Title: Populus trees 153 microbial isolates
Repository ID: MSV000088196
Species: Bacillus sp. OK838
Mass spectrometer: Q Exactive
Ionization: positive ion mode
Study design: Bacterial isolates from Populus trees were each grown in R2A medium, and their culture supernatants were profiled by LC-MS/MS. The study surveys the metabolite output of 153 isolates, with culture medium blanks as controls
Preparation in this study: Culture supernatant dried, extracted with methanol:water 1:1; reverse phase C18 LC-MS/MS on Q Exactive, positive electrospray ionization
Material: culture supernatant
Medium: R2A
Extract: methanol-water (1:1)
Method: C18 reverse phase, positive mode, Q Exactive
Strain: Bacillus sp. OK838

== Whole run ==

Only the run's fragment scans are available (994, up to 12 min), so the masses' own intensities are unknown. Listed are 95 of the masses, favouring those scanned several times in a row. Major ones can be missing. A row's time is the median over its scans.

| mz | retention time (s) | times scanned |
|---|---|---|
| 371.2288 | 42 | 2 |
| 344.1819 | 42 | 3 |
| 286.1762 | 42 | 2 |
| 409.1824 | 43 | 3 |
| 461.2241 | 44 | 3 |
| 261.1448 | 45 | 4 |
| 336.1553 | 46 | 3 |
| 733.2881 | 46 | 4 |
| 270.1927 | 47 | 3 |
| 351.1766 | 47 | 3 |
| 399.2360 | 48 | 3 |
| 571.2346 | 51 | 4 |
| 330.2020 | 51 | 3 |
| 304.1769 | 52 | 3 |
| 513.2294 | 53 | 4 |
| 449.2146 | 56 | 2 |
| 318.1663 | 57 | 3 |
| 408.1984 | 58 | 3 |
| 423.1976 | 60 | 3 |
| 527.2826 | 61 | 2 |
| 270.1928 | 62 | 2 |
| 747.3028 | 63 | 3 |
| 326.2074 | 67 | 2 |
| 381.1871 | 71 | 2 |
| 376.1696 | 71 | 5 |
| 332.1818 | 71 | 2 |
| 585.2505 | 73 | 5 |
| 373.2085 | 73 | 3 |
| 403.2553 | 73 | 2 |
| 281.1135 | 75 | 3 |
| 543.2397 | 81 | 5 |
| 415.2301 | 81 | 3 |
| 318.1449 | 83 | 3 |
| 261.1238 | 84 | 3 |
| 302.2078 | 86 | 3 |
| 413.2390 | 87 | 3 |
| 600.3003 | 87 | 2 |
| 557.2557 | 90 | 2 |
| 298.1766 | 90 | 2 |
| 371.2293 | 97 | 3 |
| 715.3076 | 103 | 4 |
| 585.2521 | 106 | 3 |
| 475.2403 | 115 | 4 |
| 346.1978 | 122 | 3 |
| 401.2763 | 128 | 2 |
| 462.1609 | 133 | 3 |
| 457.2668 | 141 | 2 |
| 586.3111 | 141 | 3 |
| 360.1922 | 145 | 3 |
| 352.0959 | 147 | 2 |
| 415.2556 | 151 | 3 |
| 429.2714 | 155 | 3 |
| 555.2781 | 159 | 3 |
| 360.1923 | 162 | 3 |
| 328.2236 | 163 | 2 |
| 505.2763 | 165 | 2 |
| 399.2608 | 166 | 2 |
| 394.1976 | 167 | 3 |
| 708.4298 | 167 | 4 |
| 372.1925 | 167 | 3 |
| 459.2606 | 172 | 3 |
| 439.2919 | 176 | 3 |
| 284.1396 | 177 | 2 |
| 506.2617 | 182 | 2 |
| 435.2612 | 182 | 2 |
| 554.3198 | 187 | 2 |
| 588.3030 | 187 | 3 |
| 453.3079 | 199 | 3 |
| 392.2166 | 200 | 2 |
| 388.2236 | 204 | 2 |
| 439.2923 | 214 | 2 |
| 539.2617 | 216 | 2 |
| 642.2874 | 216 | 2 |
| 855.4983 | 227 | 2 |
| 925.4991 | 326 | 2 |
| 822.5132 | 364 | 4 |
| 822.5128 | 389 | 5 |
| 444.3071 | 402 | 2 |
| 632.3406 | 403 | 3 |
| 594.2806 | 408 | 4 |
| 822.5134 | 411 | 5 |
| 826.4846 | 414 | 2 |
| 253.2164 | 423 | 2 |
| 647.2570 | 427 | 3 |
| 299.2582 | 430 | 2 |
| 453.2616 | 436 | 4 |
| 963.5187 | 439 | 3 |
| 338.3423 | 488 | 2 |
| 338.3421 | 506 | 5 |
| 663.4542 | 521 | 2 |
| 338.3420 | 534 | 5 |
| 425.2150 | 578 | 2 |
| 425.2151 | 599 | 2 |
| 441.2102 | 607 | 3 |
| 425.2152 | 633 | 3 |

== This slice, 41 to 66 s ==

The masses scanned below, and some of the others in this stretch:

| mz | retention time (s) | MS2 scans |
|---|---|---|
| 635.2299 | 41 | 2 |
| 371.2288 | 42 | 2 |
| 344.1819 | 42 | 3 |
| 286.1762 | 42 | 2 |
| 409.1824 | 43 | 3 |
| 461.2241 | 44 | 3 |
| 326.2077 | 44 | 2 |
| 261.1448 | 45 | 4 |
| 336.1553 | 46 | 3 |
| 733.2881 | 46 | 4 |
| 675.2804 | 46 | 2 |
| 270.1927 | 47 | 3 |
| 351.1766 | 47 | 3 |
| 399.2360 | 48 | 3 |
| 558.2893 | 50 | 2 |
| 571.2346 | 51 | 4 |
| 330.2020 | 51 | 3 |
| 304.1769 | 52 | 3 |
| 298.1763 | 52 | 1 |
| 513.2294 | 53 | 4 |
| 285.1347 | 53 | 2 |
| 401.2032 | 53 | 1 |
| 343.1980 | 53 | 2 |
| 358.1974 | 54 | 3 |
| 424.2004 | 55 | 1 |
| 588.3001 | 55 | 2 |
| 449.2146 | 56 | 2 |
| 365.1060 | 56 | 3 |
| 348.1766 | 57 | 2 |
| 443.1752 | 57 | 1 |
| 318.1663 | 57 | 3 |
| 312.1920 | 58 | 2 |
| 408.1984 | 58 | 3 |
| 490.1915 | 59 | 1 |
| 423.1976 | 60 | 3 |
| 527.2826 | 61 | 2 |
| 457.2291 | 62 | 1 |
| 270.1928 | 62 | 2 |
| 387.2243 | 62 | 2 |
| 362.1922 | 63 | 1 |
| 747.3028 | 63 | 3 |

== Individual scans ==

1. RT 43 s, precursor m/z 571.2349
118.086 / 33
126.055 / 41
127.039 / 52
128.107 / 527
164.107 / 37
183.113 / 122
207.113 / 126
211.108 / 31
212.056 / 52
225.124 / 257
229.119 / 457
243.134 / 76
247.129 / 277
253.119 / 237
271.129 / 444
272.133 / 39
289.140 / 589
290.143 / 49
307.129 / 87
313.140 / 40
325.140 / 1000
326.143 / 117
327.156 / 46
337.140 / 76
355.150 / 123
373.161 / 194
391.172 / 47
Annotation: Ion C22H39N2O15+, likely [M+H]+ of C22H38N2O15; structure open. Confidence 0.87.
Fragment ions:
  126.055 = C6H8NO2+
  127.039 = C6H7O3+
  128.107 = C7H14NO+
  183.113 = C9H15N2O2+
  207.113 = C11H15N2O2+
  212.056 = C9H10NO5+
  225.124 = C11H17N2O3+
  229.119 = C10H17N2O4+
  243.134 = C11H19N2O4+
  247.129 = C10H19N2O5+
  253.119 = C12H17N2O4+
  271.129 = C12H19N2O5+
  289.140 = C12H21N2O6+
  307.129 = C15H19N2O5+
  313.140 = C14H21N2O6+
  327.156 = C15H23N2O6+
  373.161 = C16H25N2O8+
  391.172 = C16H27N2O9+

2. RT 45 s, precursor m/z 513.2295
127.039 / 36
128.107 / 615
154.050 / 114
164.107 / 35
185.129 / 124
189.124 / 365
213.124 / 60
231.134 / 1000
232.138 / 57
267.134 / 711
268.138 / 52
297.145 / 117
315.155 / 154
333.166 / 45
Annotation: Ion C20H37N2O13+, likely [M+H]+ of C20H36N2O13; structure open. Confidence 0.82.
Fragment ions:
  128.107 = C7H14NO+
  154.050 = C7H8NO3+
  185.129 = C9H17N2O2+
  189.124 = C8H17N2O3+
  213.124 = C10H17N2O3+
  231.134 = C10H19N2O4+
  267.134 = C13H19N2O4+
  315.155 = C14H23N2O6+
  333.166 = C14H25N2O7+

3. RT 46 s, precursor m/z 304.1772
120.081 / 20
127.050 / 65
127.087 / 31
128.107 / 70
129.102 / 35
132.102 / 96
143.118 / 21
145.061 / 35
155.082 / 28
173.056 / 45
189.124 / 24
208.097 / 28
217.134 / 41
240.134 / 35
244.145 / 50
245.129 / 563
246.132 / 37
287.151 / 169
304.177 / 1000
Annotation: [M+H]+ of C15H21N5O2; a weak lead is N=C(N)NCCCC1NC(=O)C(Cc2ccccc2)NC1=O or something close to it. Confidence 0.60.
Fragment ions:
  127.050 = C5H7N2O2+
  127.087 = C6H11N2O+
  128.107 = C7H14NO+
  132.102 = C6H14NO2+
  155.082 = C7H11N2O2+
  217.134 = C13H17N2O+
  244.145 = C14H18N3O+
  245.129 = C14H17N2O2+
  287.151 = C15H19N4O2+
  304.177 = precursor

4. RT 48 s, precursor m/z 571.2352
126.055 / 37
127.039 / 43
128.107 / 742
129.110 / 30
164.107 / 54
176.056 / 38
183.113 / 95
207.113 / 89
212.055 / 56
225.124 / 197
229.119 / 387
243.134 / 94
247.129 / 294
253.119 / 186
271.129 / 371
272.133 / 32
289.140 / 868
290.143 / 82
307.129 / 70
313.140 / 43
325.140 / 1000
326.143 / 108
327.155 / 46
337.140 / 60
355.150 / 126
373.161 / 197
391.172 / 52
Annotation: Ion C22H39N2O15+, likely [M+H]+ of C22H38N2O15; structure open. Confidence 0.87.
Fragment ions:
  127.039 = C6H7O3+
  128.107 = C7H14NO+
  164.107 = C10H14NO+
  183.113 = C9H15N2O2+
  207.113 = C11H15N2O2+
  212.055 = C9H10NO5+
  225.124 = C11H17N2O3+
  229.119 = C10H17N2O4+
  243.134 = C11H19N2O4+
  247.129 = C10H19N2O5+
  253.119 = C12H17N2O4+
  271.129 = C12H19N2O5+
  289.140 = C12H21N2O6+
  307.129 = C15H19N2O5+
  313.140 = C14H21N2O6+
  327.155 = C15H23N2O6+
  373.161 = C16H25N2O8+
  391.172 = C16H27N2O9+

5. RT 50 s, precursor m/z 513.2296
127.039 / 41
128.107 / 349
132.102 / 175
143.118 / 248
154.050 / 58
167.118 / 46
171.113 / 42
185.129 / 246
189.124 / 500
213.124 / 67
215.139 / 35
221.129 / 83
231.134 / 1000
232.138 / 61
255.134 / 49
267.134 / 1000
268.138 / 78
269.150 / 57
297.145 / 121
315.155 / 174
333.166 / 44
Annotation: Ion C20H37N2O13+, likely [M+H]+ of C20H36N2O13; structure open. Confidence 0.82.
Fragment ions:
  127.039 = C6H7O3+
  128.107 = C7H14NO+
  132.102 = C6H14NO2+
  143.118 = C7H15N2O+
  154.050 = C7H8NO3+
  167.118 = C9H15N2O+
  171.113 = C8H15N2O2+
  185.129 = C9H17N2O2+
  189.124 = C8H17N2O3+
  213.124 = C10H17N2O3+
  221.129 = C12H17N2O2+
  231.134 = C10H19N2O4+
  255.134 = C12H19N2O4+
  267.134 = C13H19N2O4+
  269.150 = C13H21N2O4+
  315.155 = C14H23N2O6+
  333.166 = C14H25N2O7+

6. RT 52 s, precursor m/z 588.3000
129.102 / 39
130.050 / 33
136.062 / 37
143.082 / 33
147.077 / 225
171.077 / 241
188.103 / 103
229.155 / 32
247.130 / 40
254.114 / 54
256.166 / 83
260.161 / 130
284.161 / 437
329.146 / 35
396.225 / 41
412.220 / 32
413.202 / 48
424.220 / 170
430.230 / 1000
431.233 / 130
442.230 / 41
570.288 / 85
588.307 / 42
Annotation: Ion C24H42N7O10+, likely [M+H]+ of C24H41N7O10; structure open. Confidence 0.91.
Fragment ions:
  147.077 = C5H11N2O3+
  171.077 = C7H11N2O3+
  188.103 = C7H14N3O3+
  254.114 = C11H16N3O4+
  256.166 = C12H22N3O3+
  260.161 = C11H22N3O4+
  284.161 = C13H22N3O4+
  430.230 = C18H32N5O7+
  442.230 = C19H32N5O7+
  570.288 = C24H40N7O9+

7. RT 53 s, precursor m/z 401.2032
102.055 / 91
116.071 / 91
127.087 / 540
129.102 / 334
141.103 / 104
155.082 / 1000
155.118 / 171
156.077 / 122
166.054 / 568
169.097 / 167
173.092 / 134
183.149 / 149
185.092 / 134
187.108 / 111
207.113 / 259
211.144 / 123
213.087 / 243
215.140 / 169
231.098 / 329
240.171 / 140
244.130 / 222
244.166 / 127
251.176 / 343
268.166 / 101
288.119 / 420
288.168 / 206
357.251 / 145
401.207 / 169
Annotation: Ion C17H29N4O7+, likely [M+H]+ of C17H28N4O7; structure open. Confidence 0.97.
Fragment ions:
  102.055 = C4H8NO2+
  116.071 = C5H10NO2+
  127.087 = C6H11N2O+
  141.103 = C7H13N2O+
  155.082 = C7H11N2O2+
  155.118 = C8H15N2O+
  156.077 = C6H10N3O2+
  166.054 = C11H6N2+•
  169.097 = C8H13N2O2+
  173.092 = C7H13N2O3+
  183.149 = C10H19N2O+
  185.092 = C8H13N2O3+
  187.108 = C8H15N2O3+
  207.113 = C11H15N2O2+
  211.144 = C11H19N2O2+
  213.087 = C9H13N2O4+
  215.140 = C10H19N2O3+
  231.098 = C9H15N2O5+
  240.171 = C12H22N3O2+
  244.130 = C10H18N3O4+
  244.166 = C11H22N3O3+
  251.176 = C14H23N2O2+
  268.166 = C13H22N3O3+
  288.119 = C11H18N3O6+
  401.207 = precursor

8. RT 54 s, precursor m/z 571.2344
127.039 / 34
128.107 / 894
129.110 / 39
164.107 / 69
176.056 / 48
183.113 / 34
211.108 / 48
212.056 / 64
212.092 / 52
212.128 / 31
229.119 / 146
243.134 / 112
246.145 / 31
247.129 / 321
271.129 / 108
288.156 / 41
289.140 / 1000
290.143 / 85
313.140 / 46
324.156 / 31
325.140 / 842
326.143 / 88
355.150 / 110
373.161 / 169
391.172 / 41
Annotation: Ion C22H39N2O15+, likely [M+H]+ of C22H38N2O15; structure open. Confidence 0.86.
Fragment ions:
  128.107 = C7H14NO+
  164.107 = C10H14NO+
  176.056 = C6H10NO5+
  211.108 = C10H15N2O3+
  212.056 = C9H10NO5+
  212.092 = C10H14NO4+
  229.119 = C10H17N2O4+
  243.134 = C11H19N2O4+
  247.129 = C10H19N2O5+
  271.129 = C12H19N2O5+
  289.140 = C12H21N2O6+
  313.140 = C14H21N2O6+
  373.161 = C16H25N2O8+
  391.172 = C16H27N2O9+

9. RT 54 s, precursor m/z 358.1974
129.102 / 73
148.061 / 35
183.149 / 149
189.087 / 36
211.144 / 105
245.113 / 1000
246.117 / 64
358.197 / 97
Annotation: [M+H]+ of C16H27N3O6; a weak lead is Ile-Pro-Glu, CCC(C)C(N)C(=O)N1CCCC1C(=O)NC(CCC(=O)O)C(=O)O or something close to it. Confidence 0.52.
Possible structures for C16H27N3O6 [M+H]+ (probability):
  Ile-Pro-Glu, CCC(C)C(N)C(=O)N1CCCC1C(=O)NC(CCC(=O)O)C(=O)O: 0.16
  Leu-Pro-Glu, CC(C)CC(N)C(=O)N1CCCC1C(=O)NC(CCC(=O)O)C(=O)O: 0.10
  something else: 0.74
Fragment ions:
  183.149 = C10H19N2O+
  211.144 = C11H19N2O2+
  245.113 = C10H17N2O5+
  358.197 = precursor

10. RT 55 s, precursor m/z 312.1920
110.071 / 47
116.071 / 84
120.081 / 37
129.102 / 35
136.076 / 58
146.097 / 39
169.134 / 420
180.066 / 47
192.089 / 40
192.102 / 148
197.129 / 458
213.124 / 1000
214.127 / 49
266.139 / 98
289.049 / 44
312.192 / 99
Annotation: [M+H]+ of C15H25N3O4; a weak lead is Val-pro-pro, CC(C)C(N)C(=O)N1CCCC1C(=O)N1CCCC1C(=O)O or something close to it. Confidence 0.63. Likely class: Polypeptides.
Fragment ions:
  110.071 = C5H8N3+
  116.071 = C5H10NO2+
  136.076 = C8H10NO+
  169.134 = C9H17N2O+
  180.066 = C9H10NO3+
  192.102 = C11H14NO2+
  197.129 = C10H17N2O2+
  213.124 = C10H17N2O3+
  266.139 = C14H20NO4+
  312.192 = precursor

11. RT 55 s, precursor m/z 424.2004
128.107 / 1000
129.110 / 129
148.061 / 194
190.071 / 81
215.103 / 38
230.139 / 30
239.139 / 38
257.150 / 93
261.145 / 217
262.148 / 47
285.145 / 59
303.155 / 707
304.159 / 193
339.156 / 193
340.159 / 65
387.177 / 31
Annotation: Ion C17H31N2O10+, likely [M+H]+ of C17H30N2O10; structure open. The selected precursor is its M+1 isotope peak. Confidence 0.81.

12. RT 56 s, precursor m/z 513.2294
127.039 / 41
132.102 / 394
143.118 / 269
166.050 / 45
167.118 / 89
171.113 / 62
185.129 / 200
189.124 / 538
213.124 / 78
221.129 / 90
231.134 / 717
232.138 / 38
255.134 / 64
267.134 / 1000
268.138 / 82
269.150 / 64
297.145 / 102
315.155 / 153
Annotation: Ion C20H37N2O13+, likely [M+H]+ of C20H36N2O13; structure open. Confidence 0.79.
Fragment ions:
  127.039 = C6H7O3+
  132.102 = C6H14NO2+
  143.118 = C7H15N2O+
  166.050 = C8H8NO3+
  167.118 = C9H15N2O+
  171.113 = C8H15N2O2+
  185.129 = C9H17N2O2+
  189.124 = C8H17N2O3+
  213.124 = C10H17N2O3+
  221.129 = C12H17N2O2+
  231.134 = C10H19N2O4+
  255.134 = C12H19N2O4+
  267.134 = C13H19N2O4+
  269.150 = C13H21N2O4+
  315.155 = C14H23N2O6+

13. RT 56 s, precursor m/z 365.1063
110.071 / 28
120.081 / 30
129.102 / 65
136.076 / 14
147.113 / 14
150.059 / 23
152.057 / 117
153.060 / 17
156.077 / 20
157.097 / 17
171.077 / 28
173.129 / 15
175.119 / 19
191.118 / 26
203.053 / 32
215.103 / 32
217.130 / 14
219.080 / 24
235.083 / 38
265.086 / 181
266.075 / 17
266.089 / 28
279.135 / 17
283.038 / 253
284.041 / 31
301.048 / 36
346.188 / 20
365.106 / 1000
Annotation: Precursor loses C6H10O5 to 203.053. By mass alone: 171.077 C7H11N2O3+, 157.097 C7H13N2O2+, 156.077 C6H10N3O2+, 147.113 C6H15N2O2+, 136.076 C8H10NO+, 110.071 C5H8N3+.

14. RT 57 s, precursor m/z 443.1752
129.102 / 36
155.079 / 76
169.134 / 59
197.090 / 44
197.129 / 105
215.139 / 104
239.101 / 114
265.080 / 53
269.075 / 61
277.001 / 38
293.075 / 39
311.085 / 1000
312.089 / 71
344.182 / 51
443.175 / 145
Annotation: Likely Schizokinen, CC(=O)N(O)CCCNC(=O)CC(O)(CC(=O)NCCCN(O)C(C)=O)C(=O)O or a close isomer (C16H28N4O9, [M+Na]+). Confidence 0.81.
Possible structures for C16H28N4O9 [M+Na]+ (probability):
  Schizokinen, CC(=O)N(O)CCCNC(=O)CC(O)(CC(=O)NCCCN(O)C(C)=O)C(=O)O: 0.16
  something else: 0.84
Fragment ions:
  155.079 = C5H12N2NaO2+
  169.134 = C9H17N2O+
  197.090 = C7H14N2NaO3+
  197.129 = C10H17N2O2+
  215.139 = C10H19N2O3+
  239.101 = C9H16N2NaO4+
  265.080 = C10H14N2NaO5+
  269.075 = C9H14N2NaO6+
  311.085 = C11H16N2NaO7+
  344.182 = C15H26N3O6+
  443.175 = precursor

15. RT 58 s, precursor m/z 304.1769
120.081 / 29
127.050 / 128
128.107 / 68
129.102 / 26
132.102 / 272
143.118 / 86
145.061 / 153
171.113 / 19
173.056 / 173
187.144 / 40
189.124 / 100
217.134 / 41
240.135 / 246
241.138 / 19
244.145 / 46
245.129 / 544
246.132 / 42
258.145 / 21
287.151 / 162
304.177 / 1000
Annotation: [M+H]+ of C15H21N5O2; a weak lead is N=C(N)NCCCC1NC(=O)C(Cc2ccccc2)NC1=O or something close to it. Confidence 0.61.
Fragment ions:
  127.050 = C5H7N2O2+
  128.107 = C7H14NO+
  132.102 = C6H14NO2+
  143.118 = C7H15N2O+
  187.144 = C9H19N2O2+
  217.134 = C13H17N2O+
  244.145 = C14H18N3O+
  245.129 = C14H17N2O2+
  287.151 = C15H19N4O2+
  304.177 = precursor

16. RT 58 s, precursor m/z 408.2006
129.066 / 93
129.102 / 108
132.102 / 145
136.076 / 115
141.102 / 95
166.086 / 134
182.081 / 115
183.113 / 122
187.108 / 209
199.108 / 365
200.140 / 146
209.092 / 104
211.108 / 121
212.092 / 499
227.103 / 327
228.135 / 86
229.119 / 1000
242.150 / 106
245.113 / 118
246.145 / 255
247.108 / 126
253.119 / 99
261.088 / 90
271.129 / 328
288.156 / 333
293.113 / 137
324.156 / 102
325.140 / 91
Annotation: By mass alone: 141.102 C7H13N2O+, 136.076 C8H10NO+, 132.102 C6H14NO2+, 129.066 C5H9N2O2+.

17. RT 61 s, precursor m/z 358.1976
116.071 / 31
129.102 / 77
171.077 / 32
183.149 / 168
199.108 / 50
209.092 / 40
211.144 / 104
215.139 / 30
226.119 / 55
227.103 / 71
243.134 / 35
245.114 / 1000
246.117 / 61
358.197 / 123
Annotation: [M+H]+ of C16H27N3O6; a weak lead is Ile-Pro-Glu, CCC(C)C(N)C(=O)N1CCCC1C(=O)NC(CCC(=O)O)C(=O)O or something close to it. Confidence 0.52.
Possible structures for C16H27N3O6 [M+H]+ (probability):
  Ile-Pro-Glu, CCC(C)C(N)C(=O)N1CCCC1C(=O)NC(CCC(=O)O)C(=O)O: 0.16
  Leu-Pro-Glu, CC(C)CC(N)C(=O)N1CCCC1C(=O)NC(CCC(=O)O)C(=O)O: 0.10
  something else: 0.74
Fragment ions:
  183.149 = C10H19N2O+
  199.108 = C9H15N2O3+
  209.092 = C10H13N2O3+
  211.144 = C11H19N2O2+
  226.119 = C10H16N3O3+
  227.103 = C10H15N2O4+
  245.114 = C10H17N2O5+
  358.197 = precursor

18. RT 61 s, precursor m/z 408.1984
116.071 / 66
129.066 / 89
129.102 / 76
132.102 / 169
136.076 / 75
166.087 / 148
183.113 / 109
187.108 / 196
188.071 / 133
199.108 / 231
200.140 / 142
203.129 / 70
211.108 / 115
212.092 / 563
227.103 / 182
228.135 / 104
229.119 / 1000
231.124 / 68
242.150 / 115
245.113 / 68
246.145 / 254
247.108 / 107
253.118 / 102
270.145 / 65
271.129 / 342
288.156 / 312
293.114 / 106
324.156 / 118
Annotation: Ion C16H30N3O9+, likely [M+H]+ of C16H29N3O9; structure open. Confidence 0.74.
Fragment ions:
  116.071 = C5H10NO2+
  129.066 = C5H9N2O2+
  132.102 = C6H14NO2+
  136.076 = C8H10NO+
  166.087 = C9H12NO2+
  183.113 = C9H15N2O2+
  187.108 = C8H15N2O3+
  188.071 = C11H10NO2+
  199.108 = C9H15N2O3+
  200.140 = C9H18N3O2+
  211.108 = C10H15N2O3+
  212.092 = C10H14NO4+
  227.103 = C10H15N2O4+
  228.135 = C10H18N3O3+
  229.119 = C10H17N2O4+
  242.150 = C11H20N3O3+
  245.113 = C10H17N2O5+
  246.145 = C10H20N3O4+
  247.108 = C13H15N2O3+
  270.145 = C12H20N3O4+
  271.129 = C12H19N2O5+
  288.156 = C12H22N3O5+
  293.114 = C14H17N2O5+
  324.156 = C15H22N3O5+

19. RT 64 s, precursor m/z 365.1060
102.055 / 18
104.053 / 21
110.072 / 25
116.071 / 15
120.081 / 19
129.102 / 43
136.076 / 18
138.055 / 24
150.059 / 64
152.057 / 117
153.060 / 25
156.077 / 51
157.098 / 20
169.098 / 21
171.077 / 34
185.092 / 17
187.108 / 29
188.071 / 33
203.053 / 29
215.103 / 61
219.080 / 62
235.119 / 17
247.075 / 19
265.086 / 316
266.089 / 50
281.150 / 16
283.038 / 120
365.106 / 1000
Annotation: By mass alone: 171.077 C7H11N2O3+, 169.098 C8H13N2O2+, 157.098 C7H13N2O2+, 156.077 C6H10N3O2+, 138.055 C7H8NO2+, 136.076 C8H10NO+, 110.072 C5H8N3+, 102.055 C4H8NO2+.

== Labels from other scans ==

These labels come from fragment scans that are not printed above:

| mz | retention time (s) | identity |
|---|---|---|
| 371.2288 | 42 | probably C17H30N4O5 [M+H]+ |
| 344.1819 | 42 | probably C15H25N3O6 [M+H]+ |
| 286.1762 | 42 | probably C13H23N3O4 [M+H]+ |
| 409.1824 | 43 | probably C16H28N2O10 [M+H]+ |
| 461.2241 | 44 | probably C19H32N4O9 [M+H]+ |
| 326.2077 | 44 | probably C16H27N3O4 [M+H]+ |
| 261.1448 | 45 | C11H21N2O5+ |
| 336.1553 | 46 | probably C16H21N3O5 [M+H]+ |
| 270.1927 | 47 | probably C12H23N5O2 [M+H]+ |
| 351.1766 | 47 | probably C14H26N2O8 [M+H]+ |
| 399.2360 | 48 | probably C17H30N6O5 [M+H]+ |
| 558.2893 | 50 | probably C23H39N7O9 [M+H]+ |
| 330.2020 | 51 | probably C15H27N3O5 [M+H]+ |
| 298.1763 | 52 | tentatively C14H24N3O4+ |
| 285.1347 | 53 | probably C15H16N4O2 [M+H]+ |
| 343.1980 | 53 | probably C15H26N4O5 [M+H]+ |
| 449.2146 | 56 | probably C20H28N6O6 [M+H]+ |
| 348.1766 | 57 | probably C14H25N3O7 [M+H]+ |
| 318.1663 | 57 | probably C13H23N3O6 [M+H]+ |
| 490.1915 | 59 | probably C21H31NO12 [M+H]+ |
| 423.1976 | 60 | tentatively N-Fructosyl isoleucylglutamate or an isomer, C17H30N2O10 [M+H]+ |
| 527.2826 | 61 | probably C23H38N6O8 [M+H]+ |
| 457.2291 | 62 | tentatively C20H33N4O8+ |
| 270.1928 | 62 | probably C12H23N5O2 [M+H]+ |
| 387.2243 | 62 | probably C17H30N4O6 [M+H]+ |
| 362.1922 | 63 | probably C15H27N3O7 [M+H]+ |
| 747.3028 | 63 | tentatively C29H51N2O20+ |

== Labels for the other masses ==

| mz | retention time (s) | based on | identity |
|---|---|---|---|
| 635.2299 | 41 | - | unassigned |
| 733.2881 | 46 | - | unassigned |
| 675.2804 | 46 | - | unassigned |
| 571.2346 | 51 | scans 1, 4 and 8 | probably C22H38N2O15 [M+H]+ |
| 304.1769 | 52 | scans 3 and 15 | tentatively N=C(N)NCCCC1NC(=O)C(Cc2ccccc2)NC1=O or an isomer, C15H21N5O2 [M+H]+ |
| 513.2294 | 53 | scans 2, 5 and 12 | probably C20H36N2O13 [M+H]+ |
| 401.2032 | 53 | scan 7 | probably C17H28N4O7 [M+H]+ |
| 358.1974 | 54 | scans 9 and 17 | tentatively Ile-Pro-Glu or an isomer, C16H27N3O6 [M+H]+ |
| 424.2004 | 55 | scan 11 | perhaps an isotope peak of C17H31N2O10+ |
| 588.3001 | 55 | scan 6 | probably C24H41N7O10 [M+H]+ |
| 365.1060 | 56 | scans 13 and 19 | unassigned |
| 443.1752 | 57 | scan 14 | likely Schizokinen or an isomer, C16H28N4O9 [M+Na]+ |
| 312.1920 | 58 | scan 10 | tentatively Val-pro-pro or an isomer, C15H25N3O4 [M+H]+ |
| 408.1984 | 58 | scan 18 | probably C16H29N3O9 [M+H]+ |